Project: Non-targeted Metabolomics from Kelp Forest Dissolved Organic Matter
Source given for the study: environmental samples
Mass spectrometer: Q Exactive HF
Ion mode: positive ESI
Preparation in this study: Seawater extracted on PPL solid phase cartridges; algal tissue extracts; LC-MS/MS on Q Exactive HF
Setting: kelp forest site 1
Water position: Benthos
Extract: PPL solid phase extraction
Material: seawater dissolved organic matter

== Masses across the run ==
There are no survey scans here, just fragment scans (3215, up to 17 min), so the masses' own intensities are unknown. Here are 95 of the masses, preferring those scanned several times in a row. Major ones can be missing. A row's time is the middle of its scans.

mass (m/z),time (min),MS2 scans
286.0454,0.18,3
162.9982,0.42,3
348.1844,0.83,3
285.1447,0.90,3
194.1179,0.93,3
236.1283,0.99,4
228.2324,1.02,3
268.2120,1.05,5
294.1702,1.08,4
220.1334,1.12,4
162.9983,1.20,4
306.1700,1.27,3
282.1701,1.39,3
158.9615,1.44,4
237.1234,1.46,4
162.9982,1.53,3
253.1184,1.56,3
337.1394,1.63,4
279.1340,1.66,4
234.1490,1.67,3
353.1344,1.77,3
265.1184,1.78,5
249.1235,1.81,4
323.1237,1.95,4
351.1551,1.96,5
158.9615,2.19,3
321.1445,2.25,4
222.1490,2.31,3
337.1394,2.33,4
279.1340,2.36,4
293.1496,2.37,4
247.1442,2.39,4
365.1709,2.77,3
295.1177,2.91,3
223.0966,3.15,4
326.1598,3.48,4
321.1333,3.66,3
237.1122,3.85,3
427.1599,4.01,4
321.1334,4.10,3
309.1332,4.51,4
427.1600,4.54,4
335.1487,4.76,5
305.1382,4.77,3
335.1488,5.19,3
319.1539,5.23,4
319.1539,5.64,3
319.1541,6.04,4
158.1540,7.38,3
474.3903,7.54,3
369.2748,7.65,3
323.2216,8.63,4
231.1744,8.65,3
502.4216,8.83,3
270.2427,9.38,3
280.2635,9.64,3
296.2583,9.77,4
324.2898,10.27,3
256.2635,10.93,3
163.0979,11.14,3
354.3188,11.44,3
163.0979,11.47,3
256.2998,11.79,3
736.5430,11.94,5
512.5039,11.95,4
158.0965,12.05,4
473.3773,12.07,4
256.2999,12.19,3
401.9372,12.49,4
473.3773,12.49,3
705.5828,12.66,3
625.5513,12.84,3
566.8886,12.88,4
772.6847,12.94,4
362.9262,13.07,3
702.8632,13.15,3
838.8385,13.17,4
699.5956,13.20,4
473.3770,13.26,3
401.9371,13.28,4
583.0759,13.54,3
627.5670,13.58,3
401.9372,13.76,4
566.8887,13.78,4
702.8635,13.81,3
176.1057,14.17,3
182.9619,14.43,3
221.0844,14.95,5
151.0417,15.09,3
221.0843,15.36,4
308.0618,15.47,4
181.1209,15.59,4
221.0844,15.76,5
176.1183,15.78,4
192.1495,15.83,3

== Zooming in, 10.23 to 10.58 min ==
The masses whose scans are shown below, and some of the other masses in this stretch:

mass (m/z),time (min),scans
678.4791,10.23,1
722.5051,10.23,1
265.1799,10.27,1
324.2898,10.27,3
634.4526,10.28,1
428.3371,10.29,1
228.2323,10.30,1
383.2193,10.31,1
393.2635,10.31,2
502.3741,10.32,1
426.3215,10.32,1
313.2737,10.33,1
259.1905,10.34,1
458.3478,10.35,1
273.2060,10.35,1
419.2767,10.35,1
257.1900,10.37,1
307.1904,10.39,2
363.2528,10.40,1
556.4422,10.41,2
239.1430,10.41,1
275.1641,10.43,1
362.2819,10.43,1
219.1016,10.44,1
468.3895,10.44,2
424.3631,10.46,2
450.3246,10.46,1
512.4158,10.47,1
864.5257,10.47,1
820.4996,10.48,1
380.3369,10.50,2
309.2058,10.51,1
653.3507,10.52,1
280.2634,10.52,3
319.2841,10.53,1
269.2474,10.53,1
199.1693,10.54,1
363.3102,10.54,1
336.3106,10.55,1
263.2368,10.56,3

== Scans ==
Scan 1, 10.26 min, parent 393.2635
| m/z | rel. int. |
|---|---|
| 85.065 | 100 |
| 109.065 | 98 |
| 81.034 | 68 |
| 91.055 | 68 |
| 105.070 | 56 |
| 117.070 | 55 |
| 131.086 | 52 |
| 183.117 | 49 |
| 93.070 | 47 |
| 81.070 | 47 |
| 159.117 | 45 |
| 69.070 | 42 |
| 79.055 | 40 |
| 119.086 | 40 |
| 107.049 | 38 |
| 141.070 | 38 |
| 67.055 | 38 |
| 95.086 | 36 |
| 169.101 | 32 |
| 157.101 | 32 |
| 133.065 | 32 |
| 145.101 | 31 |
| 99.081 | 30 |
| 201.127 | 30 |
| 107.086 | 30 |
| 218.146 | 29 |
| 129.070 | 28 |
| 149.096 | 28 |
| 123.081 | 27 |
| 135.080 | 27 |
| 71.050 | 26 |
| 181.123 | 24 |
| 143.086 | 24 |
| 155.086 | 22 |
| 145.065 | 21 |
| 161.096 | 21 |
Ion formula C23H37O5+; adduct and structure open.
Fragment ions:
  67.055 C5H7+
  69.070 C5H9+
  71.050 C4H7O+
  79.055 C6H7+
  81.034 C5H5O+
  81.070 C6H9+
  85.065 C5H9O+
  91.055 C7H7+
  93.070 C7H9+
  95.086 C7H11+
  99.081 C6H11O+
  105.070 C8H9+
  107.049 C7H7O+
  107.086 C8H11+
  109.065 C7H9O+
  117.070 C9H9+
  119.086 C9H11+
  123.081 C8H11O+
  129.070 C10H9+
  131.086 C10H11+
  133.065 C9H9O+
  135.080 C9H11O+
  141.070 C11H9+
  143.086 C11H11+
  145.065 C10H9O+
  145.101 C11H13+
  149.096 C10H13O+
  155.086 C12H11+
  157.101 C12H13+
  159.117 C12H15+
  161.096 C11H13O+
  169.101 C13H13+
  181.123 C11H17O2+
  183.117 C14H15+
  201.127 C14H17O+

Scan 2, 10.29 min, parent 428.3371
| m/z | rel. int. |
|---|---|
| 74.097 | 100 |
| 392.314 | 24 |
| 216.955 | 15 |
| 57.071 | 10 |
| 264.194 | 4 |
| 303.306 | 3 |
Tentative composition C24H46NO5+.
Fragment ions:
  57.071 C4H9+
  74.097 C4H12N+

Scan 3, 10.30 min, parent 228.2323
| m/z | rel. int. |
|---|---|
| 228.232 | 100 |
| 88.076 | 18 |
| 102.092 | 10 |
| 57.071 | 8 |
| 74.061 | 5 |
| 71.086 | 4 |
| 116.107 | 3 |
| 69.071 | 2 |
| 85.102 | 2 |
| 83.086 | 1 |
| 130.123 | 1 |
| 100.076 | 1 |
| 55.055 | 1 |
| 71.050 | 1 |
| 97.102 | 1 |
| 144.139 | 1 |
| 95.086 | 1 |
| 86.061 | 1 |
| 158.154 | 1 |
Tetradecanamide, CCCCCCCCCCCCCC(N)=O or a close isomer (C14H29NO, [M+H]+).
Fragment ions:
  55.055 C4H7+
  57.071 C4H9+
  69.071 C5H9+
  71.086 C5H11+
  74.061 C3H8NO+
  83.086 C6H11+
  85.102 C6H13+
  88.076 C4H10NO+
  100.076 C5H10NO+
  102.092 C5H12NO+
  116.107 C6H14NO+
  130.123 C7H16NO+ (loss of C7H14)
  228.232 precursor

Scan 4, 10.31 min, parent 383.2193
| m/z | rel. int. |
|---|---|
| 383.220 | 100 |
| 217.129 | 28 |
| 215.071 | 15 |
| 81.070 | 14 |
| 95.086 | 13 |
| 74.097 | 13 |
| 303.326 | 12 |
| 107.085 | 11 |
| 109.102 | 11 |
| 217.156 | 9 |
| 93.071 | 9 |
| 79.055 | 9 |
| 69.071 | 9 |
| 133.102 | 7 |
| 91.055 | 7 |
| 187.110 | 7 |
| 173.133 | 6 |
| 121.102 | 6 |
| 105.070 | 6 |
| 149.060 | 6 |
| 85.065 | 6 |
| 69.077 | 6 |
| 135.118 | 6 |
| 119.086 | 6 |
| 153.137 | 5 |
Tentative composition C22H32NaO4+.
Fragment ions:
  69.071 C5H9+
  79.055 C6H7+
  81.070 C6H9+
  85.065 C5H9O+
  91.055 C7H7+
  93.071 C7H9+
  95.086 C7H11+
  105.070 C8H9+
  107.085 C8H11+
  109.102 C8H13+
  119.086 C9H11+
  121.102 C9H13+
  133.102 C10H13+
  135.118 C10H15+
  149.060 C9H9O2+
  173.133 C13H17+
  187.110 C11H16NaO+
  215.071 C13H11O3+
  217.156 C13H22NaO+
  383.220 precursor

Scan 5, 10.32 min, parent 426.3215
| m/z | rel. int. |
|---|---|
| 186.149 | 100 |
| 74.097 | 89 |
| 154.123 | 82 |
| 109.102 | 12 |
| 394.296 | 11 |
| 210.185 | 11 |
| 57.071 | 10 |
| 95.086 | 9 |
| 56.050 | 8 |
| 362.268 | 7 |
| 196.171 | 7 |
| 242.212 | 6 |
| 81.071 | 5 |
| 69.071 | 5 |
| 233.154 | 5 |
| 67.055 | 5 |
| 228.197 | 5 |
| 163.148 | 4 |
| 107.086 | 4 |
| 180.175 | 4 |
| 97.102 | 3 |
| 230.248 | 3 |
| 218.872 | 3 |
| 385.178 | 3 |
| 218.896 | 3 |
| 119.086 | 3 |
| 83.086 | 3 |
C24H44NO5+; most likely C24H43NO5 as [M+H]+. No structure assigned.
Fragment ions:
  56.050 C3H6N+
  57.071 C4H9+
  67.055 C5H7+
  69.071 C5H9+
  74.097 C4H12N+
  81.071 C6H9+
  95.086 C7H11+
  107.086 C8H11+
  109.102 C8H13+
  154.123 C9H16NO+
  163.148 C12H19+
  186.149 C10H20NO2+
  210.185 C13H24NO+
  228.197 C13H26NO2+
  233.154 C15H21O2+
  242.212 C14H28NO2+
  394.296 C23H40NO4+ (loss of CH4O)

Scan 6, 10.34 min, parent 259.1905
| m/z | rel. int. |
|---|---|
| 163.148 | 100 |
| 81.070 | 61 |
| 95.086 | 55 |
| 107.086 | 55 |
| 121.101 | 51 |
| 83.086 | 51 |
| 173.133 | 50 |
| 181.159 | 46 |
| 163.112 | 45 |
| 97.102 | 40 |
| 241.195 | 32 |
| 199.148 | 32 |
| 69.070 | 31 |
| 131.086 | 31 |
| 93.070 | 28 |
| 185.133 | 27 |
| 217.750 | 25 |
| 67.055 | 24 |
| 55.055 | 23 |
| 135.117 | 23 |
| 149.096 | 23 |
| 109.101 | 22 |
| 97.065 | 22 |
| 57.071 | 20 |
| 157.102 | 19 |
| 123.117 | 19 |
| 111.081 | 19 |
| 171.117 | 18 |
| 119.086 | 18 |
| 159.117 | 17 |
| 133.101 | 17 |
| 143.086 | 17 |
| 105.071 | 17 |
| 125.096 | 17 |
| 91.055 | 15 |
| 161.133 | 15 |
Ion formula C14H27O4+; adduct and structure open.
Fragment ions:
  55.055 C4H7+
  57.071 C4H9+
  67.055 C5H7+
  69.070 C5H9+
  81.070 C6H9+
  83.086 C6H11+
  91.055 C7H7+
  93.070 C7H9+
  95.086 C7H11+
  97.065 C6H9O+
  97.102 C7H13+
  105.071 C8H9+
  107.086 C8H11+
  109.101 C8H13+
  111.081 C7H11O+
  119.086 C9H11+
  121.101 C9H13+
  123.117 C9H15+
  125.096 C8H13O+
  131.086 C10H11+
  133.101 C10H13+
  135.117 C10H15+
  143.086 C11H11+
  157.102 C12H13+
  159.117 C12H15+
  161.133 C12H17+
  163.112 C11H15O+
  163.148 C12H19+
  171.117 C13H15+
  173.133 C13H17+
  181.159 C12H21O+ (loss of C2H6O3)

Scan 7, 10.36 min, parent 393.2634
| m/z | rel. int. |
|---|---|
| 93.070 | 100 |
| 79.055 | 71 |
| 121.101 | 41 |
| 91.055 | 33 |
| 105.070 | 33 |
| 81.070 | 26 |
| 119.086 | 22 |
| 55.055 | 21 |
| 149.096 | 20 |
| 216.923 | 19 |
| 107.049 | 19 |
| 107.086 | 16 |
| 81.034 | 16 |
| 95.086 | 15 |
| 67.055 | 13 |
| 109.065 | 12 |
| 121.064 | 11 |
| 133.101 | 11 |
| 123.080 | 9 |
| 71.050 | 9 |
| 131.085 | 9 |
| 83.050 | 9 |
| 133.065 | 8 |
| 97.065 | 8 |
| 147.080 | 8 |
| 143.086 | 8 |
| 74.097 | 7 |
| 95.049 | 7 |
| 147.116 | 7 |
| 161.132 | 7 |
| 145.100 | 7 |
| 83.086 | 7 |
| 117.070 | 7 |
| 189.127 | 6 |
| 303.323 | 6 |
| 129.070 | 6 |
C23H37O5+; most likely C23H36O5 as [M+H]+. No structure assigned. A better scan would help confirm this.
Fragment ions:
  55.055 C4H7+
  67.055 C5H7+
  71.050 C4H7O+
  79.055 C6H7+
  81.034 C5H5O+
  81.070 C6H9+
  83.050 C5H7O+
  83.086 C6H11+
  91.055 C7H7+
  93.070 C7H9+
  95.049 C6H7O+
  95.086 C7H11+
  97.065 C6H9O+
  105.070 C8H9+
  107.049 C7H7O+
  107.086 C8H11+
  109.065 C7H9O+
  117.070 C9H9+
  119.086 C9H11+
  121.064 C8H9O+
  121.101 C9H13+
  123.080 C8H11O+
  129.070 C10H9+
  131.085 C10H11+
  133.065 C9H9O+
  133.101 C10H13+
  143.086 C11H11+
  147.080 C10H11O+
  147.116 C11H15+
  149.096 C10H13O+
  161.132 C12H17+
  189.127 C13H17O+

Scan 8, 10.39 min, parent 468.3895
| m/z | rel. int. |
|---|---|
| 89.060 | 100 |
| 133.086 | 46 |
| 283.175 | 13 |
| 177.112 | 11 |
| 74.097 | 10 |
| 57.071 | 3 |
C24H54NO7+; most likely C24H50O7 as [M+NH4]+. No structure assigned. Class: Organooxygen compounds.
Ranked candidates for C24H50O7 [M+NH4]+:
  Hexaethylene glycol monododecyl ether, CCCCCCCCCCCCOCCOCCOCCOCCOCCOCCO, p=0.15
  CCCCCCCCCCC(C)OCCOCCOCCOCCOCCOCCO (in silico), p=0.05
  CCCCCCCC(CCCC)OCCOCCOCCOCCOCCOCCO, p=0.04
  other, p=0.76
Fragment ions:
  283.175 C12H27O7+

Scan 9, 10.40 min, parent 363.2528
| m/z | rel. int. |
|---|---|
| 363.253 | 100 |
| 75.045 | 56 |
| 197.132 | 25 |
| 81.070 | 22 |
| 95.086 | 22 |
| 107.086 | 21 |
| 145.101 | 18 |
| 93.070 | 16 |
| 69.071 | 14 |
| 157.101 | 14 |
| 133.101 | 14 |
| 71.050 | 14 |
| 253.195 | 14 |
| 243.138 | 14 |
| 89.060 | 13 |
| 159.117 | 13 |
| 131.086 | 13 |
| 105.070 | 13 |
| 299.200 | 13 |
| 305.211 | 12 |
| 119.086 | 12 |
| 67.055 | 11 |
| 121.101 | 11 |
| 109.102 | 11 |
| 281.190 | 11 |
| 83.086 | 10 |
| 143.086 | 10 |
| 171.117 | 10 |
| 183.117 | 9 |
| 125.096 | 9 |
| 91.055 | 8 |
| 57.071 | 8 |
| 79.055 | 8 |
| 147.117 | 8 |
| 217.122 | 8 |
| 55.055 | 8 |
C22H35O4+; most likely C22H34O4 as [M+H]+. No structure assigned.
Fragment ions:
  55.055 C4H7+
  57.071 C4H9+
  67.055 C5H7+
  69.071 C5H9+
  71.050 C4H7O+
  75.045 C3H7O2+
  79.055 C6H7+
  81.070 C6H9+
  83.086 C6H11+
  91.055 C7H7+
  93.070 C7H9+
  95.086 C7H11+
  105.070 C8H9+
  107.086 C8H11+
  109.102 C8H13+
  119.086 C9H11+
  121.101 C9H13+
  125.096 C8H13O+
  131.086 C10H11+
  133.101 C10H13+
  143.086 C11H11+
  145.101 C11H13+
  147.117 C11H15+
  157.101 C12H13+
  159.117 C12H15+
  171.117 C13H15+
  183.117 C14H15+
  197.132 C15H17+
  217.122 C14H17O2+
  253.195 C19H25+
  281.190 C20H25O+
  305.211 C19H29O3+ (loss of C3H6O)
  363.253 precursor

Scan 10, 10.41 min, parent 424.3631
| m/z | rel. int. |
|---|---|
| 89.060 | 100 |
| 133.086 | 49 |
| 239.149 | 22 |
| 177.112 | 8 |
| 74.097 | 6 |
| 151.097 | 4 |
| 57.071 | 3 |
Likely Laureth-5, CCCCCCCCCCCCOCCOCCOCCOCCOCCO or a close isomer (C22H46O6, [M+NH4]+). Class: Organooxygen compounds.
Ranked candidates for C22H46O6 [M+NH4]+:
  Laureth-5, CCCCCCCCCCCCOCCOCCOCCOCCOCCO, p=0.49
  CCCCCCCCCCC(C)OCCOCCOCCOCCOCCO, p=0.17
  CCCCCCCCCC(CC)OCCOCCOCCOCCOCCO, p=0.09
  CCCCCCCC(CCCC)OCCOCCOCCOCCOCCO, p=0.04
  other, p=0.21
Fragment ions:
  151.097 C6H15O4+
  239.149 C10H23O6+

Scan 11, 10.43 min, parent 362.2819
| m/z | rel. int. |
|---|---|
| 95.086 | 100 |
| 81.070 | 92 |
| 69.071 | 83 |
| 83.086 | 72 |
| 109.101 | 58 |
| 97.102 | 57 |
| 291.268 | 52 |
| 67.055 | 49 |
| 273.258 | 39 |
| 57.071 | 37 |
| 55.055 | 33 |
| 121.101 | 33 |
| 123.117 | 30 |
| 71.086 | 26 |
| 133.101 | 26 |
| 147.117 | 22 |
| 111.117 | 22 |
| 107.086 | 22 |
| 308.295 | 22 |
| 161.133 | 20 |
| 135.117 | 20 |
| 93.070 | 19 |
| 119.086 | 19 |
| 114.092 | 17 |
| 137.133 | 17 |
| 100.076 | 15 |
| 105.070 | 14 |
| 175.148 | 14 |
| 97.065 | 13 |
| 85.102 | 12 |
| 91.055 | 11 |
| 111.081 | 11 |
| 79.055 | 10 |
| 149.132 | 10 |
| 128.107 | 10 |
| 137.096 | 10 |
Low-mass fragments fit 161.133 C12H17+, 147.117 C11H15+, 137.133 C10H17+, 137.096 C9H13O+, 135.117 C10H15+, 133.101 C10H13+, 123.117 C9H15+, 121.101 C9H13+, 119.086 C9H11+, 114.092 C6H12NO+, 111.117 C8H15+, 111.081 C7H11O+, 109.101 C8H13+, 107.086 C8H11+, 105.070 C8H9+, 100.076 C5H10NO+, 97.102 C7H13+, 97.065 C6H9O+, 95.086 C7H11+, 93.070 C7H9+, 91.055 C7H7+, 85.102 C6H13+, 83.086 C6H11+, 81.070 C6H9+, 79.055 C6H7+, 71.086 C5H11+, 69.071 C5H9+, 67.055 C5H7+. No formula scored well. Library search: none.

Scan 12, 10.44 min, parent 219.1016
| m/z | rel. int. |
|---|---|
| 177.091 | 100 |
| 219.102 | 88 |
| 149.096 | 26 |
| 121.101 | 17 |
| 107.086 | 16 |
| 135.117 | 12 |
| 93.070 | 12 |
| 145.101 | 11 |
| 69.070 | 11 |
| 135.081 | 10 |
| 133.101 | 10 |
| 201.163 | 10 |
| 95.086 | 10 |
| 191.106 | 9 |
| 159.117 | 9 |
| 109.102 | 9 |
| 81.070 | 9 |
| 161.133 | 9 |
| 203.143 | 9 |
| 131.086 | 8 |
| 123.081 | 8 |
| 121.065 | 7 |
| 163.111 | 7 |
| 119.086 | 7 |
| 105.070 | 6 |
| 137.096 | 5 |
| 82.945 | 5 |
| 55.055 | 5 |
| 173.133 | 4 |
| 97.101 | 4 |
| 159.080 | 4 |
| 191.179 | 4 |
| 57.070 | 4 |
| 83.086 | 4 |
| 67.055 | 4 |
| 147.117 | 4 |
Ion formula C13H15O3+; adduct and structure open.
Fragment ions:
  55.055 C4H7+
  57.070 C4H9+
  69.070 C5H9+
  81.070 C6H9+
  83.086 C6H11+
  93.070 C7H9+
  95.086 C7H11+
  105.070 C8H9+
  107.086 C8H11+
  119.086 C9H11+
  121.065 C8H9O+ (loss of C5H6O2)
  121.101 C9H13+ (loss of C4H2O3)
  123.081 C8H11O+ (loss of C5H4O2)
  131.086 C10H11+ (loss of C3H4O3)
  133.101 C10H13+ (loss of C3H2O3)
  135.081 C9H11O+ (loss of C4H4O2)
  135.117 C10H15+ (loss of C3O3)
  137.096 C9H13O+ (loss of C4H2O2)
  145.101 C11H13+ (loss of C2H2O3)
  149.096 C10H13O+ (loss of C3H2O2)
  159.080 C11H11O+ (loss of C2H4O2)
  163.111 C11H15O+ (loss of C2O2)
  177.091 C11H13O2+ (loss of C2H2O)
  191.106 C12H15O2+ (loss of CO)
  219.102 precursor

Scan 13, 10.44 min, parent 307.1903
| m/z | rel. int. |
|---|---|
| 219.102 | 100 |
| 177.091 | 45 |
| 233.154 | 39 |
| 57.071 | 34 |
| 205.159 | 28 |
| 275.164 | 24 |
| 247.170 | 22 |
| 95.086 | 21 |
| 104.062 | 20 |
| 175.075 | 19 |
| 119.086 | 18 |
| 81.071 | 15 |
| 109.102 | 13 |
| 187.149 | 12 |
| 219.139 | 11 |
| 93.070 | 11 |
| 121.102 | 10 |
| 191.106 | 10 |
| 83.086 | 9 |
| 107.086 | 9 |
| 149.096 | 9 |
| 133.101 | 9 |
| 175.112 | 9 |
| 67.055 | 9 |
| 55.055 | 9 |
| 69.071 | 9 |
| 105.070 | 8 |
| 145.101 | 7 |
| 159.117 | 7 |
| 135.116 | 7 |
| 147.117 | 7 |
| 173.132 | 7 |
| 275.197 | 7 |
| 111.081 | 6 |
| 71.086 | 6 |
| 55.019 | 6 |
C18H27O4+; most likely C18H26O4 as [M+H]+. No structure assigned.
Fragment ions:
  55.019 C3H3O+
  55.055 C4H7+
  57.071 C4H9+
  67.055 C5H7+
  69.071 C5H9+
  71.086 C5H11+
  81.071 C6H9+
  83.086 C6H11+
  93.070 C7H9+
  95.086 C7H11+
  104.062 C8H8+•
  105.070 C8H9+
  107.086 C8H11+
  109.102 C8H13+
  111.081 C7H11O+
  119.086 C9H11+
  121.102 C9H13+
  133.101 C10H13+
  135.116 C10H15+
  145.101 C11H13+
  147.117 C11H15+
  149.096 C10H13O+
  159.117 C12H15+
  173.132 C13H17+
  175.075 C11H11O2+
  175.112 C12H15O+
  177.091 C11H13O2+
  187.149 C14H19+
  191.106 C12H15O2+
  205.159 C14H21O+
  219.102 C13H15O3+ (loss of C5H12O)
  219.139 C14H19O2+ (loss of C4H8O2)
  233.154 C15H21O2+ (loss of C3H6O2)
  247.170 C16H23O2+ (loss of C2H4O2)
  275.164 C17H23O3+ (loss of CH4O)

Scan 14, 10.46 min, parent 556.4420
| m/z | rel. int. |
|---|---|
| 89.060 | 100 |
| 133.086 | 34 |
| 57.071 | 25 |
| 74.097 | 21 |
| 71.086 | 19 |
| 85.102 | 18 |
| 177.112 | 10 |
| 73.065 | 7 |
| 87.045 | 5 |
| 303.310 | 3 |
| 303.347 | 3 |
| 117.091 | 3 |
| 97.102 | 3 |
Ion formula C28H62NO9+; adduct and structure open. Class: Organooxygen compounds.
Fragment ions:
  57.071 C4H9+
  71.086 C5H11+
  73.065 C4H9O+
  85.102 C6H13+
  87.045 C4H7O2+
  89.060 C4H9O2+
  133.086 C6H13O3+
  177.112 C8H17O4+

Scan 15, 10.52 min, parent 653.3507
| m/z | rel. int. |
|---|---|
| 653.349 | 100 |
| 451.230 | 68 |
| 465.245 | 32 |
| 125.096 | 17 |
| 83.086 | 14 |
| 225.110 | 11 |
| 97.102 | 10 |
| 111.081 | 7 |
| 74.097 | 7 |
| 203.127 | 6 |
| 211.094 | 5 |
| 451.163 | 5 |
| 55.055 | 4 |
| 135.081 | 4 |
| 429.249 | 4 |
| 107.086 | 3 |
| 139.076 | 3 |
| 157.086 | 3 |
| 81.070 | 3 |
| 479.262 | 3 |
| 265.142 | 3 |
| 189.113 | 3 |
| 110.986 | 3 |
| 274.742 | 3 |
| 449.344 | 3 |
C32H54NaO12+; most likely C32H54O12 as [M+Na]+. No structure assigned.
Fragment ions:
  55.055 C4H7+
  81.070 C6H9+
  83.086 C6H11+
  97.102 C7H13+
  107.086 C8H11+
  111.081 C7H11O+
  125.096 C8H13O+
  135.081 C9H11O+
  139.076 C8H11O2+
  157.086 C8H13O3+
  189.113 C9H17O4+
  211.094 C9H16NaO4+
  225.110 C10H18NaO4+
  265.142 C13H22NaO4+
  429.249 C22H37O8+
  451.230 C22H36NaO8+
  479.262 C24H40NaO8+
  653.349 precursor

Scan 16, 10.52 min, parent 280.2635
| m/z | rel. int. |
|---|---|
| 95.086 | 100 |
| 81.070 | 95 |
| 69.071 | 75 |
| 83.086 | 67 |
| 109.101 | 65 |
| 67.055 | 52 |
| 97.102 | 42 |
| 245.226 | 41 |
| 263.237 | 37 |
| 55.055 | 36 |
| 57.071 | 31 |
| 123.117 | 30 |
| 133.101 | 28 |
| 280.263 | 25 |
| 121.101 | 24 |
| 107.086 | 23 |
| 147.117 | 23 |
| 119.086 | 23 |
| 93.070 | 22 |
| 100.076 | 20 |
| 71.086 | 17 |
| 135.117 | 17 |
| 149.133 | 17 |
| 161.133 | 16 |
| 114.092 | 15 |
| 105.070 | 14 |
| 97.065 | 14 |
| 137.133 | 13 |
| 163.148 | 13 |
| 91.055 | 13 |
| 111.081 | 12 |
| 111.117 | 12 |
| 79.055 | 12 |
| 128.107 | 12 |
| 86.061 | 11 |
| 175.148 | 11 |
A weak lead: FA 18:2 amide, C18H33NO, [M+H]+.
Fragment ions:
  55.055 C4H7+
  57.071 C4H9+
  67.055 C5H7+
  69.071 C5H9+
  71.086 C5H11+
  79.055 C6H7+
  81.070 C6H9+
  83.086 C6H11+
  86.061 C4H8NO+
  91.055 C7H7+
  93.070 C7H9+
  95.086 C7H11+
  97.065 C6H9O+
  97.102 C7H13+
  100.076 C5H10NO+
  105.070 C8H9+
  107.086 C8H11+
  109.101 C8H13+
  111.081 C7H11O+
  111.117 C8H15+
  114.092 C6H12NO+
  119.086 C9H11+
  121.101 C9H13+
  123.117 C9H15+
  128.107 C7H14NO+
  133.101 C10H13+
  135.117 C10H15+
  137.133 C10H17+
  147.117 C11H15+
  149.133 C11H17+
  163.148 C12H19+
  245.226 C18H29+ (loss of H2O + NH3)
  263.237 C18H31O+ (loss of NH3)
  280.263 precursor

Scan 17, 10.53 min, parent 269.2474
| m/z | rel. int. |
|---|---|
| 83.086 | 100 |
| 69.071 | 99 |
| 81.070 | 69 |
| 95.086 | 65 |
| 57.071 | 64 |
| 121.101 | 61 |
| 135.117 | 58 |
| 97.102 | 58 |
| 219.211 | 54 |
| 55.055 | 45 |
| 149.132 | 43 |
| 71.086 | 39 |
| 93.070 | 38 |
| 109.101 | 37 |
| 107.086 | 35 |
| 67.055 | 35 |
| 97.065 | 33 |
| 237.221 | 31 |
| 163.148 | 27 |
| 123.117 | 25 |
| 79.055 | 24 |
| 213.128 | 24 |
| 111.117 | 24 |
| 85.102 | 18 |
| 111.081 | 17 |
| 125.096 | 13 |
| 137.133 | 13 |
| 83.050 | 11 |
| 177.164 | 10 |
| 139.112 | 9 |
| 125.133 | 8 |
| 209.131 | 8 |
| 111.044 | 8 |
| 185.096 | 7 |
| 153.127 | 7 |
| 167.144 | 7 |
Ion formula C17H33O2+; adduct and structure open.
Ranked candidates for C17H34O3 [M+H-H2O]+:
  methyl 7-hydroxyhexadecanoate, CCCCCCCCCC(O)CCCCCC(=O)OC, p=0.07
  methyl 10-hydroxyhexadecanoate, CCCCCCC(O)CCCCCCCCC(=O)OC, p=0.07
  methyl 8-hydroxyhexadecanoate, CCCCCCCCC(O)CCCCCCC(=O)OC, p=0.06
  methyl 6-hydroxyhexadecanoate, CCCCCCCCCCC(O)CCCCC(=O)OC, p=0.05
  methyl 9-hydroxyhexadecanoate, CCCCCCCC(O)CCCCCCCC(=O)OC, p=0.03
  other, p=0.72
Fragment ions:
  55.055 C4H7+
  57.071 C4H9+
  67.055 C5H7+
  69.071 C5H9+
  71.086 C5H11+
  79.055 C6H7+
  81.070 C6H9+
  83.050 C5H7O+
  83.086 C6H11+
  85.102 C6H13+
  93.070 C7H9+
  95.086 C7H11+
  97.065 C6H9O+
  97.102 C7H13+
  107.086 C8H11+
  109.101 C8H13+
  111.081 C7H11O+
  111.117 C8H15+
  121.101 C9H13+
  123.117 C9H15+
  125.096 C8H13O+
  125.133 C9H17+
  135.117 C10H15+
  137.133 C10H17+
  139.112 C9H15O+
  153.127 C10H17O+
  167.144 C11H19O+
  219.211 C16H27+
  237.221 C16H29O+ (loss of CH4O)

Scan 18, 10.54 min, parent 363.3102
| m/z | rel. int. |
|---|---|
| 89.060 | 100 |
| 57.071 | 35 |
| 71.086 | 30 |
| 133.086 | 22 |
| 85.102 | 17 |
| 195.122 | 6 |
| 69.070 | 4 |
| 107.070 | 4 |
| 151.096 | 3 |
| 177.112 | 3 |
Likely 3,6,9,12-Tetraoxatetracosan-1-ol, CCCCCCCCCCCCOCCOCCOCCOCCO or a close isomer (C20H42O5, [M+H]+). Class: Organooxygen compounds.
Fragment ions:
  57.071 C4H9+
  69.070 C5H9+
  71.086 C5H11+
  85.102 C6H13+
  107.070 C4H11O3+
  195.122 C8H19O5+

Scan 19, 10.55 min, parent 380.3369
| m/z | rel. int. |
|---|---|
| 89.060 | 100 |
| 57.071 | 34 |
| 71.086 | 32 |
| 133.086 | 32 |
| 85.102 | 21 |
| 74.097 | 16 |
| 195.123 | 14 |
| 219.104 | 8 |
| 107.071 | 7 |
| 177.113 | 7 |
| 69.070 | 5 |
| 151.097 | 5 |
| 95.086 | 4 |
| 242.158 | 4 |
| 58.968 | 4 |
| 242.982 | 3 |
Comes out with scan 18, and the two masses fit one molecule, C20H42O5, as [M+H]+ there and [M+NH4]+ here. Likely 3,6,9,12-Tetraoxatetracosan-1-ol, CCCCCCCCCCCCOCCOCCOCCOCCO or a close isomer (C20H42O5, [M+NH4]+). Class: Organooxygen compounds.
Fragment ions:
  57.071 C4H9+
  69.070 C5H9+
  71.086 C5H11+
  85.102 C6H13+
  95.086 C7H11+
  107.071 C4H11O3+
  151.097 C6H15O4+
  195.123 C8H19O5+

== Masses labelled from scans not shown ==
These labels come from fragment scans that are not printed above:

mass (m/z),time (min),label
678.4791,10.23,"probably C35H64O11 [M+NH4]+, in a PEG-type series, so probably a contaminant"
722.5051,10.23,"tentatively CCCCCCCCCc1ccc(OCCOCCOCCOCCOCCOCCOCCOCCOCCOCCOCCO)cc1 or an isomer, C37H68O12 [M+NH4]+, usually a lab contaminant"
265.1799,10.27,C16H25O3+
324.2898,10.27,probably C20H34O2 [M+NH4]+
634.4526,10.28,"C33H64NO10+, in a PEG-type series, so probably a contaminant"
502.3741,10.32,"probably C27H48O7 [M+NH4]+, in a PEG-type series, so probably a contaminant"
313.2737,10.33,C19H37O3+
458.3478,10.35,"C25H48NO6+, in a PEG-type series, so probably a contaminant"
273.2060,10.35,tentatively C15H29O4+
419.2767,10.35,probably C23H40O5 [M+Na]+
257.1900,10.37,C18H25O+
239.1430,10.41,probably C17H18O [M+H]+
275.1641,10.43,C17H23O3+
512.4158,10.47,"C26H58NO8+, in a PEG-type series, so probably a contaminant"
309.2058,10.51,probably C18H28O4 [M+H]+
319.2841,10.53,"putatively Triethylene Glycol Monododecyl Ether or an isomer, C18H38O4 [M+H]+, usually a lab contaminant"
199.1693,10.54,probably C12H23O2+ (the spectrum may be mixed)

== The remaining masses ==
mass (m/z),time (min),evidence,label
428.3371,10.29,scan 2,tentatively C24H46NO5+
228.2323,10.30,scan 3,"Tetradecanamide or an isomer, C14H29NO [M+H]+, usually a lab contaminant"
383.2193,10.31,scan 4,tentatively C22H32NaO4+
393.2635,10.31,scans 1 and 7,probably C23H36O5 [M+H]+
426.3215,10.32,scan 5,probably C24H43NO5 [M+H]+
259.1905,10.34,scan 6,C14H27O4+
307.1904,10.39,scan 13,probably C18H26O4 [M+H]+
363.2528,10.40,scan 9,probably C22H34O4 [M+H]+
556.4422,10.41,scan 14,"C28H62NO9+, in a PEG-type series, so probably a contaminant"
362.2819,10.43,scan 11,unlabelled
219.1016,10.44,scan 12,C13H15O3+
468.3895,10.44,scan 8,"probably C24H50O7 [M+NH4]+, in a PEG-type series, so probably a contaminant"
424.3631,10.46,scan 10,"likely Laureth-5 or an isomer, C22H46O6 [M+NH4]+, usually a lab contaminant"
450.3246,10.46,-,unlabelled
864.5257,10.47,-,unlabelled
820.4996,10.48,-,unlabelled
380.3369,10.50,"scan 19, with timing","probably [M+NH4]+ of the molecule that gives 363.3102 (likely 3,6,9,12-Tetraoxatetracosan-1-ol or an isomer), usually a lab contaminant"
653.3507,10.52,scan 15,probably C32H54O12 [M+Na]+
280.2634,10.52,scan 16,"tentatively FA 18:2 amide, C18H33NO [M+H]+"
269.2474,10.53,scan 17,C17H33O2+
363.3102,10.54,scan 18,"likely 3,6,9,12-Tetraoxatetracosan-1-ol or an isomer, C20H42O5 [M+H]+, usually a lab contaminant"
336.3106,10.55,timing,"probably [M+NH4]+ of the molecule that gives 319.2841 (putatively Triethylene Glycol Monododecyl Ether or an isomer), usually a lab contaminant"
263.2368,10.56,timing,probably [M+H-NH3]+ of the molecule that gives 280.2634 (tentatively FA 18:2 amide)

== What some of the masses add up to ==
- At 10.52 min, 2 masses probably come from one molecule, tentatively FA 18:2 amide (C18H33NO): 280.2634 [M+H]+ and 263.2368 [M+H-NH3]+.
- At 10.53 min, 2 masses probably come from one molecule, putatively Triethylene Glycol Monododecyl Ether or an isomer (C18H38O4), usually a lab contaminant: 319.2841 [M+H]+ and 336.3106 [M+NH4]+.
- At 10.54 min, 2 masses probably come from one molecule, likely 3,6,9,12-Tetraoxatetracosan-1-ol or an isomer (C20H42O5), usually a lab contaminant: 363.3102 [M+H]+ and 380.3369 [M+NH4]+.